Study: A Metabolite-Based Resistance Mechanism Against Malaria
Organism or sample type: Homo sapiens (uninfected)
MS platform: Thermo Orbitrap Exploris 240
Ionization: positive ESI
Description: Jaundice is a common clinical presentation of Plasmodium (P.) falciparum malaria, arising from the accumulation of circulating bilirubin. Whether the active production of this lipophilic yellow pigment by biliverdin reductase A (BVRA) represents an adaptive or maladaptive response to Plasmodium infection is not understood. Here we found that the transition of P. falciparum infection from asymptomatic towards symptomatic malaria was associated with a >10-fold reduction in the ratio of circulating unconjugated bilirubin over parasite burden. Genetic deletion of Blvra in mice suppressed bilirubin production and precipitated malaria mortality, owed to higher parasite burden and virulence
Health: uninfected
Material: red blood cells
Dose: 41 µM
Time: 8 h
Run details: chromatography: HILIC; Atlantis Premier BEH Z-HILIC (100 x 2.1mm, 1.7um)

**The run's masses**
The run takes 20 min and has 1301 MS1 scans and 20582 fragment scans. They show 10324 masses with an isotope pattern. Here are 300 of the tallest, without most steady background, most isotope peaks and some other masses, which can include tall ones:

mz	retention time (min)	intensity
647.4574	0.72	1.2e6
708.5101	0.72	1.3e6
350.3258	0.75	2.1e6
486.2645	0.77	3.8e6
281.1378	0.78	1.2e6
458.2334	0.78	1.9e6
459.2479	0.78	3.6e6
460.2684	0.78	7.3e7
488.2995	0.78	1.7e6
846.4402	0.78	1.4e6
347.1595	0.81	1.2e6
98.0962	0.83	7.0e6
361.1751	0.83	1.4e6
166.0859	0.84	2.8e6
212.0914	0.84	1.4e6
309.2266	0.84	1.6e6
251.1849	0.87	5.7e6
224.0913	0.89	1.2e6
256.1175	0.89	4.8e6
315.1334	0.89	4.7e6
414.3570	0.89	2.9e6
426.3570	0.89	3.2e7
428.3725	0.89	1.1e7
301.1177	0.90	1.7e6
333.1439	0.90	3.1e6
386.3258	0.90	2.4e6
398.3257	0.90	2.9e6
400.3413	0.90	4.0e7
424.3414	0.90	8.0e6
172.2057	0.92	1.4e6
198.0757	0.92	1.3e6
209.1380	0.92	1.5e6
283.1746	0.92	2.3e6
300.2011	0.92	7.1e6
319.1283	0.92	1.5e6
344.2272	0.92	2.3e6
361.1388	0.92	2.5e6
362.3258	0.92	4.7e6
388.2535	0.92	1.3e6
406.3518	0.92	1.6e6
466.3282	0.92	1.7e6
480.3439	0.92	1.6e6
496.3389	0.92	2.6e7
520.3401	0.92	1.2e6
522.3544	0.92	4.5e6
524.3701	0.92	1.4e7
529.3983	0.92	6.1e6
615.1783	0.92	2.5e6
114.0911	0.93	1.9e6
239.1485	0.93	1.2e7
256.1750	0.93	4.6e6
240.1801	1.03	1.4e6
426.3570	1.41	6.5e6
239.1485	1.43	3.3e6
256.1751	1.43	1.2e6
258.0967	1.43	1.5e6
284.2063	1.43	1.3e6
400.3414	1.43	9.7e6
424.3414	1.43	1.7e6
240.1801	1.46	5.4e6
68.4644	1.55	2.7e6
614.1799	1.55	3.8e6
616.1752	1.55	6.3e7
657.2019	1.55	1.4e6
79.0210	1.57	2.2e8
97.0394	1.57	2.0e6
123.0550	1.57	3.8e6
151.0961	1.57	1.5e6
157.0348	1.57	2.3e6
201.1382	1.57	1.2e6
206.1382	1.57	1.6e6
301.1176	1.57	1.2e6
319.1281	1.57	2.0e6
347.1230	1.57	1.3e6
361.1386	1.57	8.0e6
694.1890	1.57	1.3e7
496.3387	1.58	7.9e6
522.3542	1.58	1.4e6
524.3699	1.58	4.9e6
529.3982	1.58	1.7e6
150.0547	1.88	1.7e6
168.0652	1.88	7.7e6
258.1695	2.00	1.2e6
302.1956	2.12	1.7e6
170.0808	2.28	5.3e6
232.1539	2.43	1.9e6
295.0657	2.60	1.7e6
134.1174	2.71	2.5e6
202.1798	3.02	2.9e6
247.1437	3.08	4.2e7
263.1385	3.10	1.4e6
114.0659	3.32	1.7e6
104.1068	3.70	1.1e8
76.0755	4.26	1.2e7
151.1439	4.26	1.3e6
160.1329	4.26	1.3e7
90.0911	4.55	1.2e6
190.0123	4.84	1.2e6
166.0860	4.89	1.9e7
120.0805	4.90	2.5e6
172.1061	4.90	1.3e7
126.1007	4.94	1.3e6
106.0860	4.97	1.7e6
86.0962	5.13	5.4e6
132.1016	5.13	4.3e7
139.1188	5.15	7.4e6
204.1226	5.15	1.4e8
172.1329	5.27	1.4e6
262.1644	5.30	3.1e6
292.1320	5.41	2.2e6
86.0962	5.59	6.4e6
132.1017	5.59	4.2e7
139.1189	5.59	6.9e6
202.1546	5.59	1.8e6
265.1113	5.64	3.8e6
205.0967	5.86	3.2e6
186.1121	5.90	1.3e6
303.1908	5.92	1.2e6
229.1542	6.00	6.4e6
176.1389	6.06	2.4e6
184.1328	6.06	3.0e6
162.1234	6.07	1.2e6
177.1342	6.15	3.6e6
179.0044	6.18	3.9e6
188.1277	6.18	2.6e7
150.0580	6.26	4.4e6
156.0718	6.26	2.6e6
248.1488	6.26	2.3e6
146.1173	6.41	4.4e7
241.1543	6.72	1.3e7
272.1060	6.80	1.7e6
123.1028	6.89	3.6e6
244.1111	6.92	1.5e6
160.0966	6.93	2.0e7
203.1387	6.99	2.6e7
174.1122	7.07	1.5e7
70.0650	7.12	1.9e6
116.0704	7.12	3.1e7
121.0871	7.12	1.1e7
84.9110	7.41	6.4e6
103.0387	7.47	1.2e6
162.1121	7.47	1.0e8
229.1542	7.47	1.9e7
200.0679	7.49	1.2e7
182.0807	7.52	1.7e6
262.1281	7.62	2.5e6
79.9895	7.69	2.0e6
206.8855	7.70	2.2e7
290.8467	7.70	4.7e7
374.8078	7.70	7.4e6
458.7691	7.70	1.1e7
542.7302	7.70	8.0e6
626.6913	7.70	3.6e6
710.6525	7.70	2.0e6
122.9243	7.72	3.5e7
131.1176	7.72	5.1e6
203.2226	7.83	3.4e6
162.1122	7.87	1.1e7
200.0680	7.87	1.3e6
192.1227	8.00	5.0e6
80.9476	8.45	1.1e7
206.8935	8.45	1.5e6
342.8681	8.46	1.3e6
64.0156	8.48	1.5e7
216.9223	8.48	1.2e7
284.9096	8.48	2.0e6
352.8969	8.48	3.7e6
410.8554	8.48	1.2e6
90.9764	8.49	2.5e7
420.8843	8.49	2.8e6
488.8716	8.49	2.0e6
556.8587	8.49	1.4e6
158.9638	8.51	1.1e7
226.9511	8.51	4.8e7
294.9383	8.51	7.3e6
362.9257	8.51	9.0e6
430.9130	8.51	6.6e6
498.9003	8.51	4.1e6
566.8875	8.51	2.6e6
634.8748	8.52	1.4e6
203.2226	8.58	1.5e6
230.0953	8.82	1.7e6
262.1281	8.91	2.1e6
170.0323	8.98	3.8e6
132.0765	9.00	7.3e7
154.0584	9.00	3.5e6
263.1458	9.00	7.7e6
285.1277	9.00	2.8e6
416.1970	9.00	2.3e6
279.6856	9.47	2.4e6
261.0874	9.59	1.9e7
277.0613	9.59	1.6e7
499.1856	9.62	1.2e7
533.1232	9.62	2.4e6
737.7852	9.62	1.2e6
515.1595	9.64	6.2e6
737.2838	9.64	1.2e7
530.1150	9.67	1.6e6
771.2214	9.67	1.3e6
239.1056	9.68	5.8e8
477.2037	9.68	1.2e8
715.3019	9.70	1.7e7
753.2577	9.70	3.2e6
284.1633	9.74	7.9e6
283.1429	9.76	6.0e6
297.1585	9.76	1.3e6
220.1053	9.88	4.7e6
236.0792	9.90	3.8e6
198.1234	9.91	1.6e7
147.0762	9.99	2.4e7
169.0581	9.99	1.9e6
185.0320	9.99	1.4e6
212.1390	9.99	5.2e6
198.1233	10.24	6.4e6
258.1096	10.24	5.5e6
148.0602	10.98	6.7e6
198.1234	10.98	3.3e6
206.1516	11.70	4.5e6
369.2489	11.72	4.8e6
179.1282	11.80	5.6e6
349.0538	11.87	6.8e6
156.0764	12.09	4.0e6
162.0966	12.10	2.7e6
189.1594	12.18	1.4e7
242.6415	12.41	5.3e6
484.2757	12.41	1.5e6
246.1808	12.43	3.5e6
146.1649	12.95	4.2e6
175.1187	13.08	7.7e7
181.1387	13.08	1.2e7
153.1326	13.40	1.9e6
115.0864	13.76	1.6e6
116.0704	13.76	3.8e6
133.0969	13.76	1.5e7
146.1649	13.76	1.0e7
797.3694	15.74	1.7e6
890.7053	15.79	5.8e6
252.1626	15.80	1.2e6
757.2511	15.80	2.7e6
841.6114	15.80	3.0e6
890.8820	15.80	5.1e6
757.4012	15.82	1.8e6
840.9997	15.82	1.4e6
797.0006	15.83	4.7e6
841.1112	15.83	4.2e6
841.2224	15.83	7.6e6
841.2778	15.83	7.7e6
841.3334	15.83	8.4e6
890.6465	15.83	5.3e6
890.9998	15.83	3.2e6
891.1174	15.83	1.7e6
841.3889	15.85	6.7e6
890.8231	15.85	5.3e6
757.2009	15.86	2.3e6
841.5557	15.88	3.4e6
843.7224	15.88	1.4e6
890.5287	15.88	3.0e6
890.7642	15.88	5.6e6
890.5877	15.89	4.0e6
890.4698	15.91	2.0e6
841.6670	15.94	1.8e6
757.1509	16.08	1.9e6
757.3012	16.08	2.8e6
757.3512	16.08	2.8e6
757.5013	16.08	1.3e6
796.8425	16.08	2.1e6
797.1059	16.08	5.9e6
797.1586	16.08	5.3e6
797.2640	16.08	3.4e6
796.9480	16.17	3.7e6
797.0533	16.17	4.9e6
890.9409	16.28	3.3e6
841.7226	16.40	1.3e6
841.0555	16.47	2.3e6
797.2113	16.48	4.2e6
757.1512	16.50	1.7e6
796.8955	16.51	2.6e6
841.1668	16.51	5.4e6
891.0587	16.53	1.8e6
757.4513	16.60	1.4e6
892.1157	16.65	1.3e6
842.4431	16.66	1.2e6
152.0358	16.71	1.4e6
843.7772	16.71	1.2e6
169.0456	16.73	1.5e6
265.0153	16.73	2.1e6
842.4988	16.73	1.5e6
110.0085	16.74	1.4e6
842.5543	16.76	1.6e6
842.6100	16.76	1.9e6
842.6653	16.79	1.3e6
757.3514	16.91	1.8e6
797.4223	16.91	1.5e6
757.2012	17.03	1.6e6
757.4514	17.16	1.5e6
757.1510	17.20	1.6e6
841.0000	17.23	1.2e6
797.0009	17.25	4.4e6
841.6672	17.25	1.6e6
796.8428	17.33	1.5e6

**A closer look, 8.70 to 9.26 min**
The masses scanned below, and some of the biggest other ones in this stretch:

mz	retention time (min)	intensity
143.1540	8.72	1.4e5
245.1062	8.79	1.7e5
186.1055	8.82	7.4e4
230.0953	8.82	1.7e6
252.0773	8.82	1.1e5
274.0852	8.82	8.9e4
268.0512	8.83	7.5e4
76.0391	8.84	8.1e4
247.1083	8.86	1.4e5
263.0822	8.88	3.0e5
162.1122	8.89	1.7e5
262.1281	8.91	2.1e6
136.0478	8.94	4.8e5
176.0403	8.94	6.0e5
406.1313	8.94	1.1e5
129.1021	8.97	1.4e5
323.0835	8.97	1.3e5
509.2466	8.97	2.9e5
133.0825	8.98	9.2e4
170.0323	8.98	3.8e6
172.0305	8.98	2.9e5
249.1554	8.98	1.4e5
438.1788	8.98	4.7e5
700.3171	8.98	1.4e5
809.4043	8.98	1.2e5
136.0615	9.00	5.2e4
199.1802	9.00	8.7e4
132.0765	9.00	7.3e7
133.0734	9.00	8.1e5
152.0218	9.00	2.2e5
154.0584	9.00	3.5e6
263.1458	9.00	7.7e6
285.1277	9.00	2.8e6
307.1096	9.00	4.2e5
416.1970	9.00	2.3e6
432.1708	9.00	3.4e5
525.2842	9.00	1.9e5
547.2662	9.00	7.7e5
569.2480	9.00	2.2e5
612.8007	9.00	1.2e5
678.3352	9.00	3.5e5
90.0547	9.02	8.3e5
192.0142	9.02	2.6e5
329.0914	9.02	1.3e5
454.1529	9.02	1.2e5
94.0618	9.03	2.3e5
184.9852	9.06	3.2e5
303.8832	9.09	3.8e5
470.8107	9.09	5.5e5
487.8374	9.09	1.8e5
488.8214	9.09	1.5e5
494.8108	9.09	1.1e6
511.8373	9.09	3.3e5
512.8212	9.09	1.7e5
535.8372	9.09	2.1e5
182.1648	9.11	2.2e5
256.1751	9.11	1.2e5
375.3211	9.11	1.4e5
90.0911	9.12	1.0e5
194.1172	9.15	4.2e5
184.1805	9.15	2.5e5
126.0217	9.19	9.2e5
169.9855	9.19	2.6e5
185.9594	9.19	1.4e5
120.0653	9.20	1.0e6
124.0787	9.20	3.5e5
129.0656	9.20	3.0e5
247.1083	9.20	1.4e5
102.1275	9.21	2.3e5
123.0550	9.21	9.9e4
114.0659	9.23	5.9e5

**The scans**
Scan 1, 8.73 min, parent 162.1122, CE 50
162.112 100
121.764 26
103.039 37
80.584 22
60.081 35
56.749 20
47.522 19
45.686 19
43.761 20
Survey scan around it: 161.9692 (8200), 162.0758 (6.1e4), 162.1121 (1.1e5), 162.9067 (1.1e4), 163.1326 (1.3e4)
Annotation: The ion is C7H16NO3+. This scan alone may not settle the call.

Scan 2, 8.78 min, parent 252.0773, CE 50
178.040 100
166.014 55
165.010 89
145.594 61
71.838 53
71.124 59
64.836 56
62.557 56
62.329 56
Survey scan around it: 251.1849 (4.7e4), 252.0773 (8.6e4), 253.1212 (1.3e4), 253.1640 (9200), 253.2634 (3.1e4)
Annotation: The ion is C9H15N3NaO2S+. Another ion of the same compound would help confirm this. Much of the strong signal is not assigned to this ion.

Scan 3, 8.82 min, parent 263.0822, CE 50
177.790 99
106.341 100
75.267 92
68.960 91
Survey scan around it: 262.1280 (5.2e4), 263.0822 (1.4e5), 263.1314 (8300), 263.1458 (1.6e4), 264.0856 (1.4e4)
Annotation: Tentative composition C8H20KN2O3S+. Another ion of the same compound would help confirm this. Much of the strong signal is not assigned to this ion.

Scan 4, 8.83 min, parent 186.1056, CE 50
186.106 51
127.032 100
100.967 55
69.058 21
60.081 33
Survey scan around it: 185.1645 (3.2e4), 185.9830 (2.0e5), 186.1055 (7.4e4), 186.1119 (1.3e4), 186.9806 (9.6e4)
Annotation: Tentative composition C8H16N3S+. Possibly formed in the source. (p = 0.80) The spectrum may be mixed.
Annotated peaks:
- 60.081 C3H10N+
- 127.032 C5H7N2S+ (loss of C3H9N)
- 186.106 precursor

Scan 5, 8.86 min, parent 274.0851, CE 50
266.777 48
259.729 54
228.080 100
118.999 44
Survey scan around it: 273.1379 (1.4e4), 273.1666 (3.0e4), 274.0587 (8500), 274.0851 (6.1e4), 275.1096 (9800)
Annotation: Tentative composition C10H16N3O4S+. This scan alone may not settle the call.

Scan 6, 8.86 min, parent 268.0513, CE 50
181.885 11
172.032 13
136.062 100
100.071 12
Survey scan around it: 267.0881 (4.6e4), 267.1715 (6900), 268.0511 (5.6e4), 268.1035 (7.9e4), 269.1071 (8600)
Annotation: Comes out with scan 2, and the two masses fit one molecule, C9H15N3O2S, as [M+Na]+ there and [M+K]+ here. So this ion is probably C9H15KN3O2S+.

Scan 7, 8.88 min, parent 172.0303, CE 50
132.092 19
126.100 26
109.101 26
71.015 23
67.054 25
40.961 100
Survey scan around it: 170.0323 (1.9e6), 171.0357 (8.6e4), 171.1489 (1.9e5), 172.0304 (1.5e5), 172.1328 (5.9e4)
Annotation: No confident formula. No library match.

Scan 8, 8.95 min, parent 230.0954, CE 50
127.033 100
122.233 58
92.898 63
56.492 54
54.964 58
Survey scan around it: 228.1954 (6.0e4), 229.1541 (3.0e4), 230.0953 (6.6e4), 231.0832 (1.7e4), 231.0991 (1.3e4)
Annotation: Elutes with scan 2, and together they fit one molecule, C9H15N3O2S, as [M+Na]+ there and [M+H]+ here. That would make the ion C9H16N3O2S+.

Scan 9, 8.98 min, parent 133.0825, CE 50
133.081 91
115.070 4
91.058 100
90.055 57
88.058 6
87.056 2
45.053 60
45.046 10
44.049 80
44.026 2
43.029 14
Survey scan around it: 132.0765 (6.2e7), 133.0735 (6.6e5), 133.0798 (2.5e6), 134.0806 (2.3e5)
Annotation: No confident formula. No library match.

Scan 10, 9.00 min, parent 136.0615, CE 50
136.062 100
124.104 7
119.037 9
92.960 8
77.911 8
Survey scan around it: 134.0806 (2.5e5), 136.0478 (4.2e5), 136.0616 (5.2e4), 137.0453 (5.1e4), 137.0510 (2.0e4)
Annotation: Tentative composition C5H6N5+. The spectrum may be mixed.

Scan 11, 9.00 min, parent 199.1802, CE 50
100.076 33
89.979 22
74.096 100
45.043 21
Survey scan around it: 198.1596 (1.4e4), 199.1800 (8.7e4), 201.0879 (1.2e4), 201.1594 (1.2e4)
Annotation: C11H23N2O+; most likely C11H22N2O as [M+H]+. No structure assigned. (p = 0.88). Likely class: Organic carbonic acids and derivatives.
Annotated peaks:
- 74.096 C4H12N+
- 100.076 C5H10NO+ (loss of C6H13N)
Chance of each structure for C11H22N2O [M+H]+:
- 3-cyclohexyl-1,1-diethylurea, CCN(CC)C(=O)NC1CCCCC1 0.37
- none of these 0.63

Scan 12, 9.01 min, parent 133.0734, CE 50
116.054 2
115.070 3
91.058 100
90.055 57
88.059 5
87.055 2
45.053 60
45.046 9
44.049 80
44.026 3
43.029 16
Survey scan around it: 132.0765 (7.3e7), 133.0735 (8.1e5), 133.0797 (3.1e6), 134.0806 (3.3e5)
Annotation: Fragments with one fitting formula: 90.055 C3H8NO2+, 44.049 C2H6N+. No confident formula. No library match. The spectrum may be mixed.

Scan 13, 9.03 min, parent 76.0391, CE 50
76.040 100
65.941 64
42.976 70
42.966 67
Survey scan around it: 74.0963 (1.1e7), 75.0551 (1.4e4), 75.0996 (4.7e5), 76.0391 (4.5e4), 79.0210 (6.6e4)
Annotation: Tentative composition C2H6NO2+. Much of the strong signal is not assigned to this ion.

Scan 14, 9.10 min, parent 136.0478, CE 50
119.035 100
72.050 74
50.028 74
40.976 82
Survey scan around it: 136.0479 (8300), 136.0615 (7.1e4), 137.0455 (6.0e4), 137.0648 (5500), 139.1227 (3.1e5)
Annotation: The ion is C4H7N3NaO+. Another ion of the same compound would help confirm this. The spectrum may be mixed.

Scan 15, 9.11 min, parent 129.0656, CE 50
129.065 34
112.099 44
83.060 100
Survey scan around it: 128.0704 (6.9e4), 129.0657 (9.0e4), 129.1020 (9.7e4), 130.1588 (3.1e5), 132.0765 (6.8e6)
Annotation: C5H9N2O2+; most likely C5H8N2O2 as [M+H]+. No structure assigned. (p = 0.87) Likely class: Carboxylic acids and derivatives. The spectrum may be mixed.
Annotated peaks:
- 83.060 C4H7N2+ (loss of CH2O2)
- 129.065 precursor

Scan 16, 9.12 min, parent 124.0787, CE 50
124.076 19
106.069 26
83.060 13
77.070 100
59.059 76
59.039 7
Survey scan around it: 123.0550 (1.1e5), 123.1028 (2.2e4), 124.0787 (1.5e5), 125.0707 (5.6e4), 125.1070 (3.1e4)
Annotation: Precursor loses H2O to 106.069. No confident formula. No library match.

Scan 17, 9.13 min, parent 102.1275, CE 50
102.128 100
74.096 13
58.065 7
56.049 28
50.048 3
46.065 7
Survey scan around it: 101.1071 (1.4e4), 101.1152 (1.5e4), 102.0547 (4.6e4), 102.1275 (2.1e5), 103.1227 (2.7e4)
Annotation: C6H16N+; most likely C6H15N as [M+H]+. No structure assigned.

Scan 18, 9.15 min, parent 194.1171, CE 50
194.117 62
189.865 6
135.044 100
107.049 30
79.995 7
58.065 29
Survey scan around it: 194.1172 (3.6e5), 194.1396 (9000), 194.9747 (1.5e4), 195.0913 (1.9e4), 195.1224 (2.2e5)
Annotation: Precursor loses C3H9N to 135.044. Fragments with one fitting formula: 107.049 C7H7O+, 58.065 C3H8N+. No confident formula. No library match.

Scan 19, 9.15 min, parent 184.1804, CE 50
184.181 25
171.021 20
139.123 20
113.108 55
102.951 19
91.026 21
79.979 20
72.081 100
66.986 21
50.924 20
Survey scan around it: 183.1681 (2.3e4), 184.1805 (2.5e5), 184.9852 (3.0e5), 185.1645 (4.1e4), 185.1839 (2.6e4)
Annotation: Tentative composition C10H22N3+. (p = 0.88).
Annotated peaks:
- 72.081 C4H10N+
- 113.108 C6H13N2+ (loss of C4H9N)
- 139.123 C8H15N2+ (loss of C2H7N)
- 184.181 precursor

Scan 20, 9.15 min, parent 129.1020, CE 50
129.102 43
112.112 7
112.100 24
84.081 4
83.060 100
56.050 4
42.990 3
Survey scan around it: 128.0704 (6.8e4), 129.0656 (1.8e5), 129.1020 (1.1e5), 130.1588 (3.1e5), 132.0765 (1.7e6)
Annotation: C6H13N2O+; most likely C6H12N2O as [M+H]+. No structure assigned. (p = 0.84) The spectrum may be mixed.
Annotated peaks:
- 83.060 C4H7N2+ (loss of C2H6O)
- 129.102 precursor

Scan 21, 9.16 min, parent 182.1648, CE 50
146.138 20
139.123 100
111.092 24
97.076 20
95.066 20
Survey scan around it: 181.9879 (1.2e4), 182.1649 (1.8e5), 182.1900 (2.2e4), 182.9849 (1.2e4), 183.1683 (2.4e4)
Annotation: C10H20N3+; most likely C10H19N3 as [M+H]+. No structure assigned. (p = 0.74).
Annotated peaks:
- 97.076 C5H9N2+ (loss of C5H11N)
- 111.092 C6H11N2+ (loss of C4H9N)
- 139.123 C8H15N2+ (loss of C2H5N)

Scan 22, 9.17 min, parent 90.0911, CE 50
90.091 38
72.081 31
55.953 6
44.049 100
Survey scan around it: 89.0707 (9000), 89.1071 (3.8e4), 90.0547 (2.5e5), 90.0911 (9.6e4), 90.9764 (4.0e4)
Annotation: C4H12NO+; most likely C4H11NO as [M+H]+. No structure assigned. (p = 0.83) The spectrum may be mixed.
Annotated peaks:
- 44.049 C2H6N+ (loss of C2H6O)
- 72.081 C4H10N+ (loss of H2O)
- 90.091 precursor
Chance of each structure for C4H11NO [M+H]+:
- Dimethylethanolamine, CN(C)CCO 0.43
- 2-(ethylamino)ethanol, CCNCCO 0.07
- none of these 0.50

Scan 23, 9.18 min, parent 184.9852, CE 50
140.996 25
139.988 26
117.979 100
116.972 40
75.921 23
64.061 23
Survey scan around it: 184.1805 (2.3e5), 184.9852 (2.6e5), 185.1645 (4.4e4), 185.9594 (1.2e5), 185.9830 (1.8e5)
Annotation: Reads as inorganic or metal-containing ion. (p = 0.80)

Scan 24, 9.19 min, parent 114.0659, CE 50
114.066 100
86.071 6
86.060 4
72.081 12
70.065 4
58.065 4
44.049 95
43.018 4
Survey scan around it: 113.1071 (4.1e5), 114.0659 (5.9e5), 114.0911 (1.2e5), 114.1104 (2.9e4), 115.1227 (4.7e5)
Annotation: Likely Creatinine, CN1CC(=O)NC1=N (C4H7N3O, [M+H]+). (p = 0.87). Likely class: Carboxylic acids and derivatives.
Annotated peaks:
- 44.049 C2H6N+ (loss of C2H2N2O)
- 86.071 C3H8N3+ (loss of CO)
- 114.066 precursor
Chance of each structure for C4H7N3O [M+H]+:
- Creatinine, CN1CC(=O)NC1=N 0.87
- none of these 0.13

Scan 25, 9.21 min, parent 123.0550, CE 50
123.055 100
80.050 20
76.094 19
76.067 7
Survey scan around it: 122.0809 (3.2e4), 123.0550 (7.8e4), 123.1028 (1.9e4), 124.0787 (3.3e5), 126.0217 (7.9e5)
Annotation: C6H7N2O+; most likely C6H6N2O as [M+H]+. No structure assigned.

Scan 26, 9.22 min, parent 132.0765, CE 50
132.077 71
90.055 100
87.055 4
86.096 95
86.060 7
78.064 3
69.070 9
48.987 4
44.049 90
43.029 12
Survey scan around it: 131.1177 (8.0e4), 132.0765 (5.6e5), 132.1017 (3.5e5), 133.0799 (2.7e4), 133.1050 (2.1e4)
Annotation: Likely Creatine, CN(CC(=O)O)C(=N)N (C4H9N3O2, [M+H]+). (p = 0.86). Likely class: Carboxylic acids and derivatives.
Annotated peaks:
- 44.049 C2H6N+ (loss of C2H4N2O2)
- 90.055 C3H8NO2+ (loss of CH2N2)
- 132.077 precursor
Chance of each structure for C4H9N3O2 [M+H]+:
- Creatine, CN(CC(=O)O)C(=N)N 0.86
- none of these 0.14

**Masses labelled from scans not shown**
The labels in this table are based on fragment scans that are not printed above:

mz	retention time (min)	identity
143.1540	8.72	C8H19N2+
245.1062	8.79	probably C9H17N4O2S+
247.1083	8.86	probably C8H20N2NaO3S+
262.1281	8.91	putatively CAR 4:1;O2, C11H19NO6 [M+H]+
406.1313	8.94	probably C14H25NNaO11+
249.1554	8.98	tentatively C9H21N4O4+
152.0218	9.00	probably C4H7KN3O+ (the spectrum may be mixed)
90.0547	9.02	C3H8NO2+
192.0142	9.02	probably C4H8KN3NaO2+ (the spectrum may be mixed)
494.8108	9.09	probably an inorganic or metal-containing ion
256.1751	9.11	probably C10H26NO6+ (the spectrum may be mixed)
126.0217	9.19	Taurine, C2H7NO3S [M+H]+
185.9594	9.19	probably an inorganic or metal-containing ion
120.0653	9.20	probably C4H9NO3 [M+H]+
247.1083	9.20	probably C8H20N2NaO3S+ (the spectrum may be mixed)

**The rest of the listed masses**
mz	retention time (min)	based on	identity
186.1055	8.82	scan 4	tentatively C8H16N3S+ (the spectrum may be mixed)
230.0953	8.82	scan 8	probably C9H16N3O2S+ (the spectrum may be mixed), which with 252.0773 and 268.0512 fits [M+H]+ of C9H15N3O2S
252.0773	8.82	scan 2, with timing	probably [M+Na]+ of the molecule that gives 230.0953 (C9H15N3O2S)
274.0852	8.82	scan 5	tentatively C10H16N3O4S+
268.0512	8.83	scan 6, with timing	probably [M+K]+ of the molecule that gives 230.0953 (C9H15N3O2S)
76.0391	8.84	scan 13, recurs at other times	tentatively C2H6NO2+ (the spectrum may be mixed) (perhaps background, or a peak's tail)
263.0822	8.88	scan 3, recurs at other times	tentatively C8H20KN2O3S+ (the spectrum may be mixed) (perhaps background, or a peak's tail)
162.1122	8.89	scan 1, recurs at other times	probably C7H16NO3+ (perhaps background, or a peak's tail)
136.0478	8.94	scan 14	probably C4H7N3NaO+ (the spectrum may be mixed)
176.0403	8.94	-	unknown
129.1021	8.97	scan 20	probably C6H12N2O [M+H]+ (the spectrum may be mixed)
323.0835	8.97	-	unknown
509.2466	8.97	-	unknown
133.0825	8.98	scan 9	unknown
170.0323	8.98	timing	probably [M+K]+ of the molecule that gives 132.0765 (likely Creatine)
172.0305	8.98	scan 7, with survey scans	probably an isotope peak of 170.0323
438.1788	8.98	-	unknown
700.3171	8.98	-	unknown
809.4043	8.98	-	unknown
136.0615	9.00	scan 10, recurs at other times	tentatively C5H6N5+ (the spectrum may be mixed) (perhaps background, or a peak's tail)
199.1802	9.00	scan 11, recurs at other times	probably C11H22N2O [M+H]+ (perhaps background, or a peak's tail)
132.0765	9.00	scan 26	likely Creatine, C4H9N3O2 [M+H]+
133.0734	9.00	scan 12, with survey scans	probably an isotope peak of 132.0765
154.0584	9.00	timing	probably [M+Na]+ of the molecule that gives 132.0765 (likely Creatine)
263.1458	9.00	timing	probably [2M+H]+ of the molecule that gives 132.0765 (likely Creatine)
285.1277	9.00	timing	probably [2M+Na]+ of the molecule that gives 132.0765 (likely Creatine)
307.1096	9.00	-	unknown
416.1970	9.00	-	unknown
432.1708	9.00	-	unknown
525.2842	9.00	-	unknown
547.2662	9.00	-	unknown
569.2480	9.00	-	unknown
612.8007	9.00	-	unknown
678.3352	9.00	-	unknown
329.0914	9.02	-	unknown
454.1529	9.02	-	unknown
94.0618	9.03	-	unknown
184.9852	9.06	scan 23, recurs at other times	probably an inorganic or metal-containing ion (perhaps background, or a peak's tail)
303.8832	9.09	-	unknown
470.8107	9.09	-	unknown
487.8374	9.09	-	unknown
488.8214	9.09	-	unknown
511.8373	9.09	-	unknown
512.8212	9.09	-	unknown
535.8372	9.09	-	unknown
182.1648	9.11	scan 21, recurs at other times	probably C10H19N3 [M+H]+ (perhaps background, or a peak's tail)
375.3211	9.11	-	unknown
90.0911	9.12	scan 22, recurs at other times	probably C4H11NO [M+H]+ (the spectrum may be mixed) (perhaps background, or a peak's tail)
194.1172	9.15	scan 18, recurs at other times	unknown (perhaps background, or a peak's tail)
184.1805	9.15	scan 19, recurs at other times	tentatively C10H22N3+ (perhaps background, or a peak's tail)
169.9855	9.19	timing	probably [M+2Na-H]+ of the molecule that gives 126.0217 (Taurine)
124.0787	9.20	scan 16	unknown
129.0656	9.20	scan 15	probably C5H8N2O2 [M+H]+ (the spectrum may be mixed)
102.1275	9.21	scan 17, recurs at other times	probably C6H15N [M+H]+ (perhaps background, or a peak's tail)
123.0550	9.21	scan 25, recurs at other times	probably C6H6N2O [M+H]+ (perhaps background, or a peak's tail)
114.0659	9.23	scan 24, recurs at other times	likely Creatinine, C4H7N3O [M+H]+ (perhaps background, or a peak's tail)

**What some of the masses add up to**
- At 8.82 min, 3 masses probably come from one molecule, C9H15N3O2S: 230.0953 [M+H]+, 252.0773 [M+Na]+ and 268.0512 [M+K]+.
- At 9.00 min, 5 masses probably come from one molecule, likely Creatine (C4H9N3O2): 132.0765 [M+H]+, 154.0584 [M+Na]+, 170.0323 [M+K]+, 263.1458 [2M+H]+ and 285.1277 [2M+Na]+.
- At 9.19 min, 2 masses probably come from one molecule, Taurine (C2H7NO3S): 126.0217 [M+H]+ and 169.9855 [M+2Na-H]+.